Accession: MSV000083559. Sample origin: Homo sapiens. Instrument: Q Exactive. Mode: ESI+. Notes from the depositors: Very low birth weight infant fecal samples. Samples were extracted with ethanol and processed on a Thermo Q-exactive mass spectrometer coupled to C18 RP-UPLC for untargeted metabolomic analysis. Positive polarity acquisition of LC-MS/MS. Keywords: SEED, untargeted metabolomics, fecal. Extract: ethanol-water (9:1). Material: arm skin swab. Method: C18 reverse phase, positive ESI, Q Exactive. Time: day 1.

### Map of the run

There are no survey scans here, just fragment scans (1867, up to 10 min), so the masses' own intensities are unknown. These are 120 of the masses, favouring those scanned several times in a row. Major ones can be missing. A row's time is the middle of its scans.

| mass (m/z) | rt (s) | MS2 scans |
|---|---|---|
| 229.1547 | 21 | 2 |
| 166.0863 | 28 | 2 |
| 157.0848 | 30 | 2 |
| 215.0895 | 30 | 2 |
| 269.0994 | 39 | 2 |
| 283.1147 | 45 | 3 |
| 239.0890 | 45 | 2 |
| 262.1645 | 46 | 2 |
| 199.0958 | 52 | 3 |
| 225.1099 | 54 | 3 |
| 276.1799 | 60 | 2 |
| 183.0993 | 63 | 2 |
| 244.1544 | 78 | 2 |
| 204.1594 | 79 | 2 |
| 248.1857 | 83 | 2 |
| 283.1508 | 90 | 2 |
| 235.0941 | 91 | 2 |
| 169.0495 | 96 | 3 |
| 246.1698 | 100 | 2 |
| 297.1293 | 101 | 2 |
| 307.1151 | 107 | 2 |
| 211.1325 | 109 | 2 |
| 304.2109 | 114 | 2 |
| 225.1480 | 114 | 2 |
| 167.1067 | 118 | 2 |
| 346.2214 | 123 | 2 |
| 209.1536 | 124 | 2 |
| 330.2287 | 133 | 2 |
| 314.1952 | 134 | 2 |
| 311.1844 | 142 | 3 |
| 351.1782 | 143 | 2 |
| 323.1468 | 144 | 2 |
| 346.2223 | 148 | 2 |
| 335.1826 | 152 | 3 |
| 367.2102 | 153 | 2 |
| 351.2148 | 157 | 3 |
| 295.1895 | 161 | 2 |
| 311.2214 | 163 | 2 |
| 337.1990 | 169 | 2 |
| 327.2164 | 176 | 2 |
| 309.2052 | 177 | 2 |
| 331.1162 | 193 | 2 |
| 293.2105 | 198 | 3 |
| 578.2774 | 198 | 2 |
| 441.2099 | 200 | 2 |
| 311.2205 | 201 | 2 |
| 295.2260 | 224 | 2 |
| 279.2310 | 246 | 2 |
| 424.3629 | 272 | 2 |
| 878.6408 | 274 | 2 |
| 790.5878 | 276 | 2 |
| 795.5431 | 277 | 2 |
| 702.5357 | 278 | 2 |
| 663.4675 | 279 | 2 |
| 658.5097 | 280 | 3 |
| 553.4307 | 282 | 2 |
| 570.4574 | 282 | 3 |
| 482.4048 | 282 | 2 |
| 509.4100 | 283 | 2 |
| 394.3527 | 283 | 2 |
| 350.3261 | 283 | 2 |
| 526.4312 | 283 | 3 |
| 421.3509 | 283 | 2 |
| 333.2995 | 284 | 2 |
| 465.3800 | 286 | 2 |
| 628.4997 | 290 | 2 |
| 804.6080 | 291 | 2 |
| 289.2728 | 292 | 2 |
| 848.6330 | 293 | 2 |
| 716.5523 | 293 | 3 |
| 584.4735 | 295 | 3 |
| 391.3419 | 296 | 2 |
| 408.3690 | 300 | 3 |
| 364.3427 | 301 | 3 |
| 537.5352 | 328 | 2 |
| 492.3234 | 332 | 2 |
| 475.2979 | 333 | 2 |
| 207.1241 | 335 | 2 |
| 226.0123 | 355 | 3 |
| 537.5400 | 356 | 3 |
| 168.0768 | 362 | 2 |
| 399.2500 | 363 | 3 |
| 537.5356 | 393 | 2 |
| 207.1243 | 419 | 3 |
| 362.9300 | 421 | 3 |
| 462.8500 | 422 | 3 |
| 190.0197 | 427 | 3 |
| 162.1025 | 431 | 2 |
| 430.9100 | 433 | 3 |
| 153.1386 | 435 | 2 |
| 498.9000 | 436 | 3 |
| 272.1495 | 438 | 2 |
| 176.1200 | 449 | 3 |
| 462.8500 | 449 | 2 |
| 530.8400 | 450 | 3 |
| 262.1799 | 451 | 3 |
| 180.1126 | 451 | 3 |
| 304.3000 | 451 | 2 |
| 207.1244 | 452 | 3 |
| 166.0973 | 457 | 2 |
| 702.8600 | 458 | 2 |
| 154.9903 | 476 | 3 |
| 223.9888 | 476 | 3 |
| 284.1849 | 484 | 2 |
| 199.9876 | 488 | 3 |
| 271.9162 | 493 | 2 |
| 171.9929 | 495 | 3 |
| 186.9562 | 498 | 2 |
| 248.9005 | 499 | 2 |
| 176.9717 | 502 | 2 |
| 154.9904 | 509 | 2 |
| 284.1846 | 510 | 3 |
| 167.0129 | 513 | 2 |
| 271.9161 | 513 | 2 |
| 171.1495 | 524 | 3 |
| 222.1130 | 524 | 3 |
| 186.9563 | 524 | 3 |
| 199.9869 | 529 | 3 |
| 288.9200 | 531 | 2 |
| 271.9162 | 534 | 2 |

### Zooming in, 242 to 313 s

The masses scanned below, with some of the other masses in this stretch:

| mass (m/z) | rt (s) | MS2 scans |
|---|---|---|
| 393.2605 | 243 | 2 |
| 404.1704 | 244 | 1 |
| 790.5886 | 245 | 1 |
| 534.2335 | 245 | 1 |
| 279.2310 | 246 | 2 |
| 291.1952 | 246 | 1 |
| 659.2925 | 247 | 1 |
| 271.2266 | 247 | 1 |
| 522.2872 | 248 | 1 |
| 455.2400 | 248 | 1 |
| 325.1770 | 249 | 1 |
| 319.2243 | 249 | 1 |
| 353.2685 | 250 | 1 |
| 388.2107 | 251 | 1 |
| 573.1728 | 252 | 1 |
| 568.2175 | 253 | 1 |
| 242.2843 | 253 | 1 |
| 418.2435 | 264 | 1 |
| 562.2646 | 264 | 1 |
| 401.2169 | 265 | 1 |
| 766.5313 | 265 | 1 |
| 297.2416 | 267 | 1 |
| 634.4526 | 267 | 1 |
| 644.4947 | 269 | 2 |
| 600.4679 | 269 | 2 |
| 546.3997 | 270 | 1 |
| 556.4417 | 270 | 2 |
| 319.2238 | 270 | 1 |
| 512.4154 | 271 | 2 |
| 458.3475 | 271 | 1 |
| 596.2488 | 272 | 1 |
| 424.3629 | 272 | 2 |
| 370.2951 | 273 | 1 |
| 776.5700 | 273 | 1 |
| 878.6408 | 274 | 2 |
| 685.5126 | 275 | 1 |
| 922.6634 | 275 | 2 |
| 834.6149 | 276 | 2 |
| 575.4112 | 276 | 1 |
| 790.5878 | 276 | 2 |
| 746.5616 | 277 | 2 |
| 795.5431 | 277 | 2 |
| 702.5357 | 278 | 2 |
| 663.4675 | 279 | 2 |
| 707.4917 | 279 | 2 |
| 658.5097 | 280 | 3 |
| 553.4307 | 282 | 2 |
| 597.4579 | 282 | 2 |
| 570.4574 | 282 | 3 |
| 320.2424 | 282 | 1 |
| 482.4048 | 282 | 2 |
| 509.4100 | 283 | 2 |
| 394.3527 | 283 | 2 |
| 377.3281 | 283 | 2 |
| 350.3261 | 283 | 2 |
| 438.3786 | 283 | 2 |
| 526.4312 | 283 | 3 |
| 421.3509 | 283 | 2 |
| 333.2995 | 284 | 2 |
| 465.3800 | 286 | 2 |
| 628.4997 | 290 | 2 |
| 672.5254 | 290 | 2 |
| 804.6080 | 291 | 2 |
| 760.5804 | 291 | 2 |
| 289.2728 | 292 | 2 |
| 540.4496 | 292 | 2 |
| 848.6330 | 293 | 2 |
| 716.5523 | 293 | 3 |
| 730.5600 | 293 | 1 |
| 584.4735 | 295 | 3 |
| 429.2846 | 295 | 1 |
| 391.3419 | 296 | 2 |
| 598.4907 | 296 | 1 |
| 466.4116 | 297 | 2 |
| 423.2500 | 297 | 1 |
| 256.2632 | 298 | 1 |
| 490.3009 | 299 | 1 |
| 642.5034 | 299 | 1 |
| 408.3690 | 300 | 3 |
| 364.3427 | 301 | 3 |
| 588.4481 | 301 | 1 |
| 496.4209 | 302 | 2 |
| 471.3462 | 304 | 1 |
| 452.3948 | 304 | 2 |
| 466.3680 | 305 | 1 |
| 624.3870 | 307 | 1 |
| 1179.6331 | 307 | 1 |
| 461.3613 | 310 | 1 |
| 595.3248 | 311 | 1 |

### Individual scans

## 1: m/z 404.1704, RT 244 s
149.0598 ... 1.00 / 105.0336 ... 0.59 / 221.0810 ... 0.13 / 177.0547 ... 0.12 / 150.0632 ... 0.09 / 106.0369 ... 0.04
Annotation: C21H26NO7+; most likely C21H22O7 as [M+NH4]+. No structure assigned.
Annotated peaks: 105.0336: C7H5O+; 149.0598: C9H9O2+; 177.0547: C10H9O3+; 221.0810: C12H13O4+
Structure candidates for C21H22O7 [M+NH4]+, most likely first: O=C(OCCOCCOCCOC(=O)c1ccccc1)C(=O)c1ccccc1 44%; CC(OC(=O)c1ccccc1)C(=O)OCCOCCOC(=O)c1ccccc1 (in silico) 8%; none of these 48%

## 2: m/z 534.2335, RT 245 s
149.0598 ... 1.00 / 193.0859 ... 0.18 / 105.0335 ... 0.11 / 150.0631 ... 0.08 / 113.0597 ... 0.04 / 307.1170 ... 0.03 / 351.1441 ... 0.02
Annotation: C27H36NO10+; most likely C27H32O10 as [M+NH4]+. No structure assigned. Likely class: Benzene and substituted derivatives.
Annotated peaks: 105.0335: C7H5O+; 113.0597: C6H9O2+; 149.0598: C9H9O2+; 193.0859: C11H13O3+
Structure candidates for C27H32O10 [M+NH4]+, most likely first: O=C(CCCC(=O)OCCOCCOC(=O)c1ccccc1)OCCOCCOC(=O)c1ccccc1 (in silico) 20%; none of these 80%

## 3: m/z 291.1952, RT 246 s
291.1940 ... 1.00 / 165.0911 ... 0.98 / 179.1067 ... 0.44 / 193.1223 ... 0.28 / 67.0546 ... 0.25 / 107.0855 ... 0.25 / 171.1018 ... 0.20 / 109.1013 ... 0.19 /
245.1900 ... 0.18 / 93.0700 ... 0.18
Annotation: Composition C18H27O3+; not identified further.
Annotated peaks: 67.0546: C5H7+; 93.0700: C7H9+; 107.0855: C8H11+; 109.1013: C8H13+; 165.0911: C10H13O2+; 171.1018: C9H15O3+; 179.1067: C11H15O2+; 193.1223: C12H17O2+ (C6H10O lost); 245.1900: C17H25O+ (CH2O2 lost); 291.1940: C18H27O3+ precursor

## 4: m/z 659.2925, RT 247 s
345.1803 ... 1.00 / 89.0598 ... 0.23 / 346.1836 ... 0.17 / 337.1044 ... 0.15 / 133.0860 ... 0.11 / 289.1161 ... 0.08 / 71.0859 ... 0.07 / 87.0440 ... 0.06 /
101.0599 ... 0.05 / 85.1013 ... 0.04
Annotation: Low-mass fragments fit 89.0598 C4H9O2+, 87.0440 C4H7O2+, 71.0859 C5H11+. Possible markers: 89.0598 (polyethylene glycol unit).

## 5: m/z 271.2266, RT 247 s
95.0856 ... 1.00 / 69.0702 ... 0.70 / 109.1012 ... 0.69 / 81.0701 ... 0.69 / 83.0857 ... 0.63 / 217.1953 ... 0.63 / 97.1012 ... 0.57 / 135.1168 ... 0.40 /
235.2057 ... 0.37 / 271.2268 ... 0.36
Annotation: Level 3: related to the [M+H]+ ion of Neodihydroprotolichesterinic acid, CC1C(=O)OC(CCCCCCCCCC(C)(C)C)C1C(=O)O, with -C3H4O (-56.0262 Da). Likely C16H30O3, observed as [M+H]+. The scaffold is a hypothesis.
Annotated peaks: 69.0702: C5H9+; 81.0701: C6H9+; 83.0857: C6H11+; 95.0856: C7H11+; 97.1012: C7H13+; 109.1012: C8H13+; 135.1168: C10H15+; 217.1953: C16H25+ (3 H2O lost); 235.2057: C16H27O+ (2 H2O lost); 271.2268: C16H31O3+ precursor

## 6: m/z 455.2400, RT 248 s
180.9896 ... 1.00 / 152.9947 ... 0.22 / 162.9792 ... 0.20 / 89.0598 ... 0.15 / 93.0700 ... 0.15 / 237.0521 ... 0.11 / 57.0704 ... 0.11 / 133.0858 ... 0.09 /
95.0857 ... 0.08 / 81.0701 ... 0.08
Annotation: Best ion formula, uncertain: C25H36NaO6+.
Annotated peaks: 57.0704: C4H9+; 81.0701: C6H9+; 93.0700: C7H9+; 95.0857: C7H11+; 237.0521: C13H10NaO3+

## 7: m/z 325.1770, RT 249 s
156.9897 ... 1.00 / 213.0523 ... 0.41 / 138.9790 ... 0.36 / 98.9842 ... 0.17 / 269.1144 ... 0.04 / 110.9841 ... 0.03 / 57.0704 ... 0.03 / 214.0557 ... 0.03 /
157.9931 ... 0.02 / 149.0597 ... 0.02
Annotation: C14H30O6P+; most likely C14H29O6P as [M+H]+. No structure assigned. Likely class: Organic phosphonic acids and derivatives.
Annotated peaks: 98.9842: H4O4P+; 138.9790: C2H4O5P+; 156.9897: C2H6O6P+; 213.0523: C6H14O6P+; 269.1144: C10H22O6P+ (C4H8 lost)

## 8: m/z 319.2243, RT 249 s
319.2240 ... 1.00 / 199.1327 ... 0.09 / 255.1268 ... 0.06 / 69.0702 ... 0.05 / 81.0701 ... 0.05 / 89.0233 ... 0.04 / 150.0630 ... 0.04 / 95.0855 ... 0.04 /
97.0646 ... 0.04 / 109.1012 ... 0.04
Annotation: C18H32NaO3+; most likely C18H32O3 as [M+Na]+. No structure assigned.
Annotated peaks: 69.0702: C5H9+; 81.0701: C6H9+; 89.0233: C3H5O3+; 95.0855: C7H11+; 97.0646: C6H9O+; 109.1012: C8H13+; 199.1327: C11H19O3+; 319.2240: C18H32NaO3+ precursor

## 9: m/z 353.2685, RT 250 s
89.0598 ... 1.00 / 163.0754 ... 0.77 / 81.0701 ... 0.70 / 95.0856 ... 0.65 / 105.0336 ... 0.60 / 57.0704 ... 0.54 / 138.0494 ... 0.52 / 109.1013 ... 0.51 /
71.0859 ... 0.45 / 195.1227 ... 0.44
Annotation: Composition C21H37O4+; not identified further.
Annotated peaks: 57.0704: C4H9+; 71.0859: C5H11+; 81.0701: C6H9+; 95.0856: C7H11+; 105.0336: C7H5O+; 109.1013: C8H13+; 163.0754: C10H11O2+

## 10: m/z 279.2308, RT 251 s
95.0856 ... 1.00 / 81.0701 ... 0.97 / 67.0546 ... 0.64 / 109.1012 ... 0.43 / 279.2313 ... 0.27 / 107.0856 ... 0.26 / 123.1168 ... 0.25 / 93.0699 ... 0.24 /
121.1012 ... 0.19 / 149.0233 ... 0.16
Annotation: Appears at about the same time as scan 8, and together they fit one molecule, C18H32O3, as [M+Na]+ there and [M+H-H2O]+ here. The ion is then C18H31O2+.
Annotated peaks: 67.0546: C5H7+; 81.0701: C6H9+; 93.0699: C7H9+; 95.0856: C7H11+; 107.0856: C8H11+; 109.1012: C8H13+; 121.1012: C9H13+; 123.1168: C9H15+; 279.2313: C18H31O2+ precursor

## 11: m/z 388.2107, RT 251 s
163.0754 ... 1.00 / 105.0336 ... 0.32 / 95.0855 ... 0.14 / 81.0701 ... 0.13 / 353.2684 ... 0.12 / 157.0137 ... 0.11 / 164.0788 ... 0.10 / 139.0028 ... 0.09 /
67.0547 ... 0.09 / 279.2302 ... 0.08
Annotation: Composition C22H30NO5+; not identified further.
Annotated peaks: 67.0547: C5H7+; 81.0701: C6H9+; 95.0855: C7H11+; 105.0336: C7H5O+; 157.0137: C6H5O5+; 163.0754: C10H11O2+

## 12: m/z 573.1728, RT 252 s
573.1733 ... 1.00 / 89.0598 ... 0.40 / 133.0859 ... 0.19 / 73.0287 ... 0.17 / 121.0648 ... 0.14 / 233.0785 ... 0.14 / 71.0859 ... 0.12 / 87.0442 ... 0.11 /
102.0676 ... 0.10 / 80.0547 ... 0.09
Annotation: C30H30NaO10+; most likely C30H30O10 as [M+Na]+. No structure assigned. This ion alone may not settle the call.
Annotated peaks: 71.0859: C5H11+; 73.0287: C3H5O2+; 87.0442: C4H7O2+; 89.0598: C4H9O2+; 121.0648: C8H9O+; 133.0859: C6H13O3+; 233.0785: C11H14NaO4+; 573.1733: C30H30NaO10+ precursor

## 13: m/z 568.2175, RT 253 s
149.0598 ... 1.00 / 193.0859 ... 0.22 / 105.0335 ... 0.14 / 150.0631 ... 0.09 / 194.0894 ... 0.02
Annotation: Appears at about the same time as scan 12, and together they fit one molecule, C30H30O10, as [M+Na]+ there and [M+NH4]+ here. So this ion is probably C30H34NO10+.
Annotated peaks: 105.0335: C7H5O+; 149.0598: C9H9O2+; 193.0859: C11H13O3+
Structure candidates for C30H30O10 [M+NH4]+, most likely first: O=C(OCCOCCOC(=O)c1ccccc1C(=O)OCCOCCOC(=O)c1ccccc1)c1ccccc1 (in silico) 19%; none of these 81%

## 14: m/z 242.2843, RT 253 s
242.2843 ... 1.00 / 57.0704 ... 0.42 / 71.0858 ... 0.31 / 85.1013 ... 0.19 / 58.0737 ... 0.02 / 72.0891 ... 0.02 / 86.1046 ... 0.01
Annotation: Composition C16H36N+; not identified further. Likely class: Organonitrogen compounds.
Annotated peaks: 57.0704: C4H9+; 71.0858: C5H11+; 85.1013: C6H13+; 242.2843: C16H36N+ precursor

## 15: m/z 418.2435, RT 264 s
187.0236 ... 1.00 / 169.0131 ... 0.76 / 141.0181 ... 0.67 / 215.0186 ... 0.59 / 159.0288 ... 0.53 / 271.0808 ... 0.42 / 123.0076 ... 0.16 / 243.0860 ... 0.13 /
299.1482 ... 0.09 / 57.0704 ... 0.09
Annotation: C20H36NO8+; most likely C20H32O8 as [M+NH4]+. No structure assigned. Likely class: Carboxylic acids and derivatives.
Annotated peaks: 57.0704: C4H9+; 141.0181: C6H5O4+; 159.0288: C6H7O5+; 169.0131: C7H5O5+; 187.0236: C7H7O6+; 215.0186: C8H7O7+; 243.0860: C11H15O6+; 299.1482: C15H23O6+

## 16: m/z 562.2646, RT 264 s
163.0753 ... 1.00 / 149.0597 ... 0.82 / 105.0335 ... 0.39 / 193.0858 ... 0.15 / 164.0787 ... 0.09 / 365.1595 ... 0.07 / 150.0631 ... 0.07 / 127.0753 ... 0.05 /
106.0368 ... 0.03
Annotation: C29H40NO10+; most likely C29H36O10 as [M+NH4]+. No structure assigned. Likely class: Benzene and substituted derivatives.
Annotated peaks: 105.0335: C7H5O+; 127.0753: C7H11O2+; 149.0597: C9H9O2+; 163.0753: C10H11O2+; 193.0858: C11H13O3+; 365.1595: C19H25O7+

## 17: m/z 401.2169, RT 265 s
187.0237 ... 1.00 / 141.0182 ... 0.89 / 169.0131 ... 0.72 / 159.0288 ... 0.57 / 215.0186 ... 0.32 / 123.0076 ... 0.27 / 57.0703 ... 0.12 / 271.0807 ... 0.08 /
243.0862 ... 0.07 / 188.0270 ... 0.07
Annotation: Comes out with scan 15, and together they fit one molecule, C20H32O8, as [M+NH4]+ there and [M+H]+ here. So this ion is probably C20H33O8+.
Annotated peaks: 57.0703: C4H9+; 141.0182: C6H5O4+; 159.0288: C6H7O5+; 169.0131: C7H5O5+; 187.0237: C7H7O6+; 215.0186: C8H7O7+; 243.0862: C11H15O6+; 271.0807: C12H15O7+

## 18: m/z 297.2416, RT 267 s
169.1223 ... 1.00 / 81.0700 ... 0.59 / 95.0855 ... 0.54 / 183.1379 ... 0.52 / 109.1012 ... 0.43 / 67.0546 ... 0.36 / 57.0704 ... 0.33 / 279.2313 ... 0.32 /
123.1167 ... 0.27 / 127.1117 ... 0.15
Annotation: Composition C18H33O3+; not identified further.
Annotated peaks: 57.0704: C4H9+; 67.0546: C5H7+; 81.0700: C6H9+; 95.0855: C7H11+; 109.1012: C8H13+; 123.1167: C9H15+; 127.1117: C8H15O+; 169.1223: C10H17O2+; 183.1379: C11H19O2+; 279.2313: C18H31O2+ (H2O lost)

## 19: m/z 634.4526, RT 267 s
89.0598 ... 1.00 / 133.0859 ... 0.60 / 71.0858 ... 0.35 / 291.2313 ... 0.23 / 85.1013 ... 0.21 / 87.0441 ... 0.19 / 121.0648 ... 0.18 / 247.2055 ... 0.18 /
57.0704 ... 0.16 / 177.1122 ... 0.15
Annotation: Nonoxynol-9, C33H60O10, [M+NH4]+, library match (level 2). SMILES CCCCCCCCCc1ccc(OCCOCCOCCOCCOCCOCCOCCOCCOCCO)cc1. Class: Phenol ethers.
Annotated peaks: 57.0704: C4H9+ (piece *CCCC); 71.0858: C5H11+ (piece *CCCCC); 85.1013: C6H13+ (piece *CCCCCC); 87.0441: C4H7O2+; 89.0598: C4H9O2+ (piece *CCOCCO); 121.0648: C8H9O+; 133.0859: C6H13O3+ (piece *CCOCCOCCO); 177.1122: C8H17O4+ (piece *CCOCCOCCOCCO); 247.2055: C17H27O+ (piece *CCOc1ccc(CCCCCCCCC)cc1); 291.2313: C19H31O2+ (piece *CCOCCOc1ccc(CCCCCCCCC)cc1)

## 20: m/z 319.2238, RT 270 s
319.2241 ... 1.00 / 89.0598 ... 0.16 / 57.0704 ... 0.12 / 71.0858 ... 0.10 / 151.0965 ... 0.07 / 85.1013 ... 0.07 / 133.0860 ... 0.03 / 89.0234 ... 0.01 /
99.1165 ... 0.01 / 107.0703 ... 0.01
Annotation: Composition C18H32NaO3+; not identified further. This ion alone may not settle the call.
Annotated peaks: 57.0704: C4H9+; 71.0858: C5H11+; 85.1013: C6H13+; 89.0234: C3H5O3+; 99.1165: C7H15+; 107.0703: C4H11O3+; 319.2241: C18H32NaO3+ precursor

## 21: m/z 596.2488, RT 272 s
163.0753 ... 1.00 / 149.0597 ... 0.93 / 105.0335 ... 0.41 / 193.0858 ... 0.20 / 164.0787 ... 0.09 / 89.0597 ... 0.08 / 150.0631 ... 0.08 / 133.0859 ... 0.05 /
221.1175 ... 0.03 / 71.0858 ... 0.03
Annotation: C32H38NO10+; most likely C32H34O10 as [M+NH4]+. No structure assigned.
Annotated peaks: 89.0597: C4H9O2+; 105.0335: C7H5O+; 133.0859: C6H13O3+; 149.0597: C9H9O2+; 163.0753: C10H11O2+; 193.0858: C11H13O3+

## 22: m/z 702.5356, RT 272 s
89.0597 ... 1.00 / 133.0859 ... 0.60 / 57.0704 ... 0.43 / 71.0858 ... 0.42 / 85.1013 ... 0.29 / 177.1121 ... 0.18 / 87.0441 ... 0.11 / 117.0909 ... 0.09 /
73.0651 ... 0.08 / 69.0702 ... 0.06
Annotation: C35H76NO12+; most likely C35H72O12 as [M+NH4]+. No structure assigned. Likely class: Organooxygen compounds.
Annotated peaks: 57.0704: C4H9+; 69.0702: C5H9+; 71.0858: C5H11+; 73.0651: C4H9O+; 85.1013: C6H13+; 87.0441: C4H7O2+; 89.0597: C4H9O2+; 117.0909: C6H13O2+; 133.0859: C6H13O3+; 177.1121: C8H17O4+

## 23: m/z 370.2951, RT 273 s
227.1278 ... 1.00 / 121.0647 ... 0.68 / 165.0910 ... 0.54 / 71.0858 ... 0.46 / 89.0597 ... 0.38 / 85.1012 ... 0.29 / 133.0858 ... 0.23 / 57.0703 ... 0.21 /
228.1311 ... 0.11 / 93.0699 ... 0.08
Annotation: C21H40NO4+; most likely C21H36O4 as [M+NH4]+. No structure assigned. Likely class: Phenol ethers.
Annotated peaks: 57.0703: C4H9+; 71.0858: C5H11+; 85.1012: C6H13+; 93.0699: C7H9+; 121.0647: C8H9O+; 165.0910: C10H13O2+; 227.1278: C12H19O4+
Structure candidates for C21H36O4 [M+NH4]+, most likely first: CCCCCCC(C)(C)c1ccc(OCCOCCOCCO)cc1 29%; none of these 71%

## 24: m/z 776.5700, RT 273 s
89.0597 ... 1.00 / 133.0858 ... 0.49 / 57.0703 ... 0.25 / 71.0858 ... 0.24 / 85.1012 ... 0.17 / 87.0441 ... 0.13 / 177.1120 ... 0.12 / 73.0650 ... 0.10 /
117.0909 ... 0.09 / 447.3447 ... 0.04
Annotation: C38H82NO14+; most likely C38H78O14 as [M+NH4]+. No structure assigned. Likely class: Organooxygen compounds.
Annotated peaks: 57.0703: C4H9+; 71.0858: C5H11+; 73.0650: C4H9O+; 85.1012: C6H13+; 87.0441: C4H7O2+; 89.0597: C4H9O2+; 117.0909: C6H13O2+; 133.0858: C6H13O3+; 177.1120: C8H17O4+
Structure candidates for C38H78O14 [M+NH4]+, most likely first: CCCCCCCCCCCCOCCOCCOCCOCCOCCOCCOCCOCCOCCOCCOCCOCCOCCO 47%; none of these 53%

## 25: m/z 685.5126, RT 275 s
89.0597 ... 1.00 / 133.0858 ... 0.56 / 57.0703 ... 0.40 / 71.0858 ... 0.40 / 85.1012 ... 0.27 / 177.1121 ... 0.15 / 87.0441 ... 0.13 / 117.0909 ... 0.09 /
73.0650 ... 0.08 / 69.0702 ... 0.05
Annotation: C35H73O12+; most likely C35H72O12 as [M+H]+. No structure assigned. Likely class: Organooxygen compounds.
Annotated peaks: 57.0703: C4H9+; 69.0702: C5H9+; 71.0858: C5H11+; 73.0650: C4H9O+; 85.1012: C6H13+; 87.0441: C4H7O2+; 89.0597: C4H9O2+; 117.0909: C6H13O2+; 133.0858: C6H13O3+; 177.1121: C8H17O4+

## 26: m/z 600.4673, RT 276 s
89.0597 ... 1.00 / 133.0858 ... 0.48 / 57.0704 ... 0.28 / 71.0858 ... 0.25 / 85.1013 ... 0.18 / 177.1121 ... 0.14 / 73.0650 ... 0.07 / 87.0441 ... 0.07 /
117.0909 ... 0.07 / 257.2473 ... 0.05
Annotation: C30H62O10, seen as [M+NH4]+. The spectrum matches Polidocanol, CCCCCCCCCCCCOCCOCCOCCOCCOCCOCCOCCOCCOCCO (MSI level 2). Chain, branch and double-bond positions are not determined. (Organic oxygen compounds > Organooxygen compounds).
Annotated peaks: 57.0704: C4H9+; 71.0858: C5H11+; 73.0650: C4H9O+; 85.1013: C6H13+; 87.0441: C4H7O2+; 89.0597: C4H9O2+; 117.0909: C6H13O2+; 133.0858: C6H13O3+; 177.1121: C8H17O4+; 257.2473: C16H33O2+

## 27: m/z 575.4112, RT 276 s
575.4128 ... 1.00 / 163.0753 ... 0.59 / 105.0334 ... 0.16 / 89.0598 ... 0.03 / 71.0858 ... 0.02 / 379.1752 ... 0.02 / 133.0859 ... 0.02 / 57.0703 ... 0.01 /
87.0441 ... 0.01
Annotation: C29H60NaO9+; most likely C29H60O9 as [M+Na]+. No structure assigned. Likely class: Organooxygen compounds. This ion alone may not settle the call.
Annotated peaks: 89.0598: C4H9O2+; 105.0334: C7H5O+; 163.0753: C10H11O2+; 575.4128: C29H60NaO9+ precursor

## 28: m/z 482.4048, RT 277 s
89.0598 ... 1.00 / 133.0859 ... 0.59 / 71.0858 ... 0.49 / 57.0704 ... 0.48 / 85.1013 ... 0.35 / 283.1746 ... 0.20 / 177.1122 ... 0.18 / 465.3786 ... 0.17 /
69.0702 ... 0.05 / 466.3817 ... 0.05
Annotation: C25H56NO7+; most likely C25H52O7 as [M+NH4]+. No structure assigned. Likely class: Organooxygen compounds.
Annotated peaks: 57.0704: C4H9+; 69.0702: C5H9+; 71.0858: C5H11+; 85.1013: C6H13+; 283.1746: C12H27O7+; 465.3786: C25H53O7+ (NH3 lost)

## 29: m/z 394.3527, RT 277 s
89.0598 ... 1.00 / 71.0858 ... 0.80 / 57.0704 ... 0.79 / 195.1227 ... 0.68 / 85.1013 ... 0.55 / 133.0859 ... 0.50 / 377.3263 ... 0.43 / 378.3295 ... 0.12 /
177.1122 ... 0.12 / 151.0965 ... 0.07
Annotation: C21H48NO5+; most likely C21H44O5 as [M+NH4]+. No structure assigned. Likely class: Organooxygen compounds.
Annotated peaks: 57.0704: C4H9+; 71.0858: C5H11+; 85.1013: C6H13+; 151.0965: C6H15O4+; 195.1227: C8H19O5+; 377.3263: C21H45O5+ (NH3 lost)

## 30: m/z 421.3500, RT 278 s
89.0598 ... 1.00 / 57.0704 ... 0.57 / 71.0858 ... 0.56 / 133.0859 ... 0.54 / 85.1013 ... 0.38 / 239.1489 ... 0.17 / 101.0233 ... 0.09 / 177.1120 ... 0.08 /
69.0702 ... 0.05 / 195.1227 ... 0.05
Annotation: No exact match. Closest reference: Laureth-5, CCCCCCCCCCCCOCCOCCOCCOCCOCCO ([M+H]+ 407.3367), shifted by +14.0157 (+CH2). That gives C23H48O6 ([M+H]+). Likely change: one more CH2 (methylated form or homolog). The link is tentative.
Annotated peaks: 57.0704: C4H9+; 69.0702: C5H9+; 71.0858: C5H11+; 85.1013: C6H13+; 195.1227: C8H19O5+; 239.1489: C10H23O6+

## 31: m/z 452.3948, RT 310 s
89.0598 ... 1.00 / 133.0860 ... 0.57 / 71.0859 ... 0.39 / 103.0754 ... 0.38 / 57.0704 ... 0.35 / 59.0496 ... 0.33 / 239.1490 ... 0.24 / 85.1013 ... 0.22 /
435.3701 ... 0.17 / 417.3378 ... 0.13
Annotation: Best ion formula, uncertain: C24H54NO6+.
Annotated peaks: 57.0704: C4H9+; 59.0496: C3H7O+; 71.0859: C5H11+; 85.1013: C6H13+; 103.0754: C5H11O2+; 239.1490: C10H23O6+; 435.3701: C24H51O6+ (NH3 lost)
Structure candidates for C24H50O6 [M+NH4]+, most likely first: CCCCCCCCCCCCCOCCOCCOCCOCCOCCOC 26%; CCCCCCCCCCCCCCOCCOCCOCCOCCOCCO 5%; none of these 69%

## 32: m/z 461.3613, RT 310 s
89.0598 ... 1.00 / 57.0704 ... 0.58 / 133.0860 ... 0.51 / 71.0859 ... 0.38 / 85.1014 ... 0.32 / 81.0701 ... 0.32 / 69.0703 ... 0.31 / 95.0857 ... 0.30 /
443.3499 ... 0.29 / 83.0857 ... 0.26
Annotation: Best ion formula, uncertain: C29H49O4+. This scan alone may not settle the call.
Annotated peaks: 57.0704: C4H9+; 69.0703: C5H9+; 71.0859: C5H11+; 81.0701: C6H9+; 83.0857: C6H11+; 85.1014: C6H13+; 95.0857: C7H11+; 443.3499: C29H47O3+ (H2O lost)

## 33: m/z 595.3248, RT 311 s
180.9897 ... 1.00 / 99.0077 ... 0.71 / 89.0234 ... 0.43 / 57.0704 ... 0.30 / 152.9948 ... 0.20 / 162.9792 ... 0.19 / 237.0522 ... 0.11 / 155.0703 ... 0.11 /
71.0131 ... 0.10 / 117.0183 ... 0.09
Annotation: Best ion formula, uncertain: C28H52O11P+.
Annotated peaks: 57.0704: C4H9+; 71.0131: C3H3O2+; 89.0234: C3H5O3+; 99.0077: C4H3O3+; 117.0183: C4H5O4+; 152.9948: C3H6O5P+; 155.0703: C8H11O3+; 162.9792: C4H4O5P+; 180.9897: C4H6O6P+; 237.0522: C8H14O6P+

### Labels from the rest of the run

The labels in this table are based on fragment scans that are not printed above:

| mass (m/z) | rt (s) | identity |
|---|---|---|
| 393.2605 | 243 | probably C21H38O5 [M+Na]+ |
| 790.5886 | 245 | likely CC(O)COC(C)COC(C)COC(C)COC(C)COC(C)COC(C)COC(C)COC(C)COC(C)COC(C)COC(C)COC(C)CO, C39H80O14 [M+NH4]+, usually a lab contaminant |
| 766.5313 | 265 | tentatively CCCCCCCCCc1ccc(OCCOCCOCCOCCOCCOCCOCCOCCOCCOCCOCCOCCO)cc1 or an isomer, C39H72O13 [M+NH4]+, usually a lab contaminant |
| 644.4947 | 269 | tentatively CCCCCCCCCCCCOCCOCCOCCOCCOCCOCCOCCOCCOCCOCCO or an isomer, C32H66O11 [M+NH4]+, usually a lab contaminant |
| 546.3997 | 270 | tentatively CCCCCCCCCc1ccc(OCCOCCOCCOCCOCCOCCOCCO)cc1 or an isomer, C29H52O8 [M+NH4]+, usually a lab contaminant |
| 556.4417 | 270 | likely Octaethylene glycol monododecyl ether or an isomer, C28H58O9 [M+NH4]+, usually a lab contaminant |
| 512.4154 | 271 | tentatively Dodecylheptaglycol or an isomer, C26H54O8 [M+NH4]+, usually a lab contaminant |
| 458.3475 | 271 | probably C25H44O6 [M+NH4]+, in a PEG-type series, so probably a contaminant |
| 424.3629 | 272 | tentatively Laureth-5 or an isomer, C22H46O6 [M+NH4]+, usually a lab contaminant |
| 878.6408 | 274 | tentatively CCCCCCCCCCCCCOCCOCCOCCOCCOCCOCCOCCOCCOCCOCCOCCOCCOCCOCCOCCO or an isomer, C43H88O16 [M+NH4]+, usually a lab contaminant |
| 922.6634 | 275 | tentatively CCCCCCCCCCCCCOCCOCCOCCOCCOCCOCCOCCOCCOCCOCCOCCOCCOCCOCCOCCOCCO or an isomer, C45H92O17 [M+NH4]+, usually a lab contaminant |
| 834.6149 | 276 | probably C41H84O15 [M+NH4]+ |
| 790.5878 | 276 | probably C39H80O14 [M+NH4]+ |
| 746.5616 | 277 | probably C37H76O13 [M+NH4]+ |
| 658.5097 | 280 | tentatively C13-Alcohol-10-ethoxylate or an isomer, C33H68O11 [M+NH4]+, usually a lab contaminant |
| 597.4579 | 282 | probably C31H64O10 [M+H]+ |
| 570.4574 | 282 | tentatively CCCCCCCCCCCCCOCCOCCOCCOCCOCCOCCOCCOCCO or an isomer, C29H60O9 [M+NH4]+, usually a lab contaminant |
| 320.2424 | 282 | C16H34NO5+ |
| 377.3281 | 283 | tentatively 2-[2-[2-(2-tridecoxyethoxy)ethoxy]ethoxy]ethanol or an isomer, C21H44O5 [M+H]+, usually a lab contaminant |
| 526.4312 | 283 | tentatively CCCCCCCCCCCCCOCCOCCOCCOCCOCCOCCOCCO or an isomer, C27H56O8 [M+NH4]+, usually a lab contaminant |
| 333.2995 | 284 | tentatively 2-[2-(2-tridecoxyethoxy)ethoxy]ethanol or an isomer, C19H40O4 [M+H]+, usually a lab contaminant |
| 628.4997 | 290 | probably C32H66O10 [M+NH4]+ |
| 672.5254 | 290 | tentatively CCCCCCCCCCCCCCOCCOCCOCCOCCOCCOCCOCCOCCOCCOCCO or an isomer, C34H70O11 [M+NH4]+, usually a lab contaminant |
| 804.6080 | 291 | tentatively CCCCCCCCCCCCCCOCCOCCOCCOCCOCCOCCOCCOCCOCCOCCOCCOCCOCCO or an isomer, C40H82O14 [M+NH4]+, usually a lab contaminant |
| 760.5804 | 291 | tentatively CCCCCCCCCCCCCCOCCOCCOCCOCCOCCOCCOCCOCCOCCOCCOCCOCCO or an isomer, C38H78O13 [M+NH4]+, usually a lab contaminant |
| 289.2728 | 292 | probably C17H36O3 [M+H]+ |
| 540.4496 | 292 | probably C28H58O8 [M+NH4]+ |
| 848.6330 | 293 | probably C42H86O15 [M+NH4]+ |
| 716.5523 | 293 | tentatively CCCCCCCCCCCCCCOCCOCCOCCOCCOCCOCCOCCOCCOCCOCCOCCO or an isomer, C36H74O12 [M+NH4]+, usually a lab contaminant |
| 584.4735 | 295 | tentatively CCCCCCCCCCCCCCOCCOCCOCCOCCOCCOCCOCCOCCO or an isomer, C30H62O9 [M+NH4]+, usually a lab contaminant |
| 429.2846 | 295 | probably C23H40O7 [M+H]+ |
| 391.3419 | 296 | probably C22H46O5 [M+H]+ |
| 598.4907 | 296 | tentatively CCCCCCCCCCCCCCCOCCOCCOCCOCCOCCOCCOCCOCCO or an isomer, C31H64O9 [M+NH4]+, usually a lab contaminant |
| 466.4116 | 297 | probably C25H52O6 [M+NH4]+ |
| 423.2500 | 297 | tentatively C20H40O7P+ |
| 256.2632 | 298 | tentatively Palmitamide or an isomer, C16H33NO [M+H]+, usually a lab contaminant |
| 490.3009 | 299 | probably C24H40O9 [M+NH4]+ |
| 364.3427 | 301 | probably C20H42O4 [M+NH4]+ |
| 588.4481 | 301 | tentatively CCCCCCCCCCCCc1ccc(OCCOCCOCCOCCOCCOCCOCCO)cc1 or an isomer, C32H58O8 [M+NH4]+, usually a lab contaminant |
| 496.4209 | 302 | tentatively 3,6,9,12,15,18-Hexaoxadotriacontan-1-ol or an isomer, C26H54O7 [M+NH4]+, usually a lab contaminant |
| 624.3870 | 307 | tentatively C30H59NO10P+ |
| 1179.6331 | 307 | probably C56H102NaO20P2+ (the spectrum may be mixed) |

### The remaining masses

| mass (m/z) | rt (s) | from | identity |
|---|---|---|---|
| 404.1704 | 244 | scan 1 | probably C21H22O7 [M+NH4]+ |
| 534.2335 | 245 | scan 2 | probably C27H32O10 [M+NH4]+ |
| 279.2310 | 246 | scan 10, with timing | probably [M+H-H2O]+ of the molecule that gives 319.2243 (C18H32O3) |
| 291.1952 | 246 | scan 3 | C18H27O3+ |
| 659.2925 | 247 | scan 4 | unlabelled |
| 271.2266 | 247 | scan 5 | probably C16H30O3 [M+H]+ |
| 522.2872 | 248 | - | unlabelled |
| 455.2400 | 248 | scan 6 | tentatively C25H36NaO6+ |
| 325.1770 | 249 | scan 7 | probably C14H29O6P [M+H]+ |
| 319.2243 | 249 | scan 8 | probably C18H32O3 [M+Na]+ |
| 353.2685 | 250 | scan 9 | C21H37O4+ |
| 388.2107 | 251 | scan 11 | C22H30NO5+ |
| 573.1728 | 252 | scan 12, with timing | probably [M+Na]+ of the molecule that gives 568.2175 (C30H30O10) |
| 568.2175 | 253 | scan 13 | probably C30H30O10 [M+NH4]+ |
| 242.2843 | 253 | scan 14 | C16H36N+ |
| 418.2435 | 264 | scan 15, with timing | probably [M+NH4]+ of the molecule that gives 401.2169 (C20H32O8) |
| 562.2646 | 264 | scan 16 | probably C29H36O10 [M+NH4]+ |
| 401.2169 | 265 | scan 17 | probably C20H32O8 [M+H]+ |
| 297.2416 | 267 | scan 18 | C18H33O3+ |
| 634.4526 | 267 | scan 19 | putatively Nonoxynol-9, C33H60O10 [M+NH4]+, usually a lab contaminant |
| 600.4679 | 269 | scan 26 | putatively Polidocanol or an isomer, C30H62O10 [M+NH4]+, usually a lab contaminant |
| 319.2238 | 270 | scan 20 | probably C18H32NaO3+ |
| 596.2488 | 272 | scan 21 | probably C32H34O10 [M+NH4]+ |
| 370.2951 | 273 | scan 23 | probably C21H36O4 [M+NH4]+, in a PEG-type series, so probably a contaminant |
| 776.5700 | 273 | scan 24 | probably C38H78O14 [M+NH4]+ |
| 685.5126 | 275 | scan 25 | probably C35H72O12 [M+H]+ |
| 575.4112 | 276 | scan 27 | probably C29H60O9 [M+Na]+ |
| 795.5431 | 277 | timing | probably [M+Na]+ of the molecule that gives 790.5878 (C39H80O14) |
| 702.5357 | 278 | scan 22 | probably C35H72O12 [M+NH4]+ |
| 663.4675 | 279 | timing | probably [M+Na]+ of the molecule that gives 658.5097 (tentatively C13-Alcohol-10-ethoxylate or an isomer), usually a lab contaminant |
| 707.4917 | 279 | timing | probably [M+Na]+ of the molecule that gives 702.5357 (C35H72O12) |
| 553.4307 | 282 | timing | probably [M+H]+ of the molecule that gives 570.4574 (tentatively CCCCCCCCCCCCCOCCOCCOCCOCCOCCOCCOCCOCCO or an isomer), usually a lab contaminant |
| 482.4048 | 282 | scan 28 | probably C25H52O7 [M+NH4]+, in a PEG-type series, so probably a contaminant |
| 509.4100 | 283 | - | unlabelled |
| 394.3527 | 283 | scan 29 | probably C21H44O5 [M+NH4]+, in a PEG-type series, so probably a contaminant |
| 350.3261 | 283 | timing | probably [M+NH4]+ of the molecule that gives 333.2995 (tentatively 2-[2-(2-tridecoxyethoxy)ethoxy]ethanol or an isomer), usually a lab contaminant |
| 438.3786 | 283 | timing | probably [M+NH4]+ of the molecule that gives 421.3509 (C23H48O6) |
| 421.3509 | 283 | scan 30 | probably C23H48O6 [M+H]+ |
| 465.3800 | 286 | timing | probably [M+H]+ of the molecule that gives 482.4048 (C25H52O7), in a PEG-type series, so probably a contaminant |
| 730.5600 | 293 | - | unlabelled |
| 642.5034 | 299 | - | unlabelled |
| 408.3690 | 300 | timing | probably [M+NH4]+ of the molecule that gives 391.3419 (C22H46O5) |
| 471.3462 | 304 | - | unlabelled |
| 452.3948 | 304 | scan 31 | tentatively C24H54NO6+ |
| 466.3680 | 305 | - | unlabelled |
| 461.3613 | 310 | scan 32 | tentatively C29H49O4+ |
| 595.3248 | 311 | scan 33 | tentatively C28H52O11P+ |

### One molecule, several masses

- At 249 s, 2 masses probably come from one molecule, C18H32O3: 319.2243 [M+Na]+ and 279.2310 [M+H-H2O]+.
- At 253 s, 2 masses probably come from one molecule, C30H30O10: 568.2175 [M+NH4]+ and 573.1728 [M+Na]+.
- At 265 s, 2 masses probably come from one molecule, C20H32O8: 401.2169 [M+H]+ and 418.2435 [M+NH4]+.
- At 276 s, 2 masses probably come from one molecule, C39H80O14: 790.5878 [M+NH4]+ and 795.5431 [M+Na]+.
- At 278 s, 2 masses probably come from one molecule, C35H72O12: 702.5357 [M+NH4]+ and 707.4917 [M+Na]+.
- At 280 s, 2 masses probably come from one molecule, tentatively C13-Alcohol-10-ethoxylate or an isomer (C33H68O11), usually a lab contaminant: 658.5097 [M+NH4]+ and 663.4675 [M+Na]+.
- At 282 s, 2 masses probably come from one molecule, tentatively CCCCCCCCCCCCCOCCOCCOCCOCCOCCOCCOCCOCCO or an isomer (C29H60O9), usually a lab contaminant: 570.4574 [M+NH4]+ and 553.4307 [M+H]+.
- At 282 s, 2 masses probably come from one molecule, C25H52O7, in a PEG-type series, so probably a contaminant: 482.4048 [M+NH4]+ and 465.3800 [M+H]+.
- At 283 s, 2 masses probably come from one molecule, C23H48O6: 421.3509 [M+H]+ and 438.3786 [M+NH4]+.
- At 284 s, 2 masses probably come from one molecule, tentatively 2-[2-(2-tridecoxyethoxy)ethoxy]ethanol or an isomer (C19H40O4), usually a lab contaminant: 333.2995 [M+H]+ and 350.3261 [M+NH4]+.
- At 296 s, 2 masses probably come from one molecule, C22H46O5: 391.3419 [M+H]+ and 408.3690 [M+NH4]+.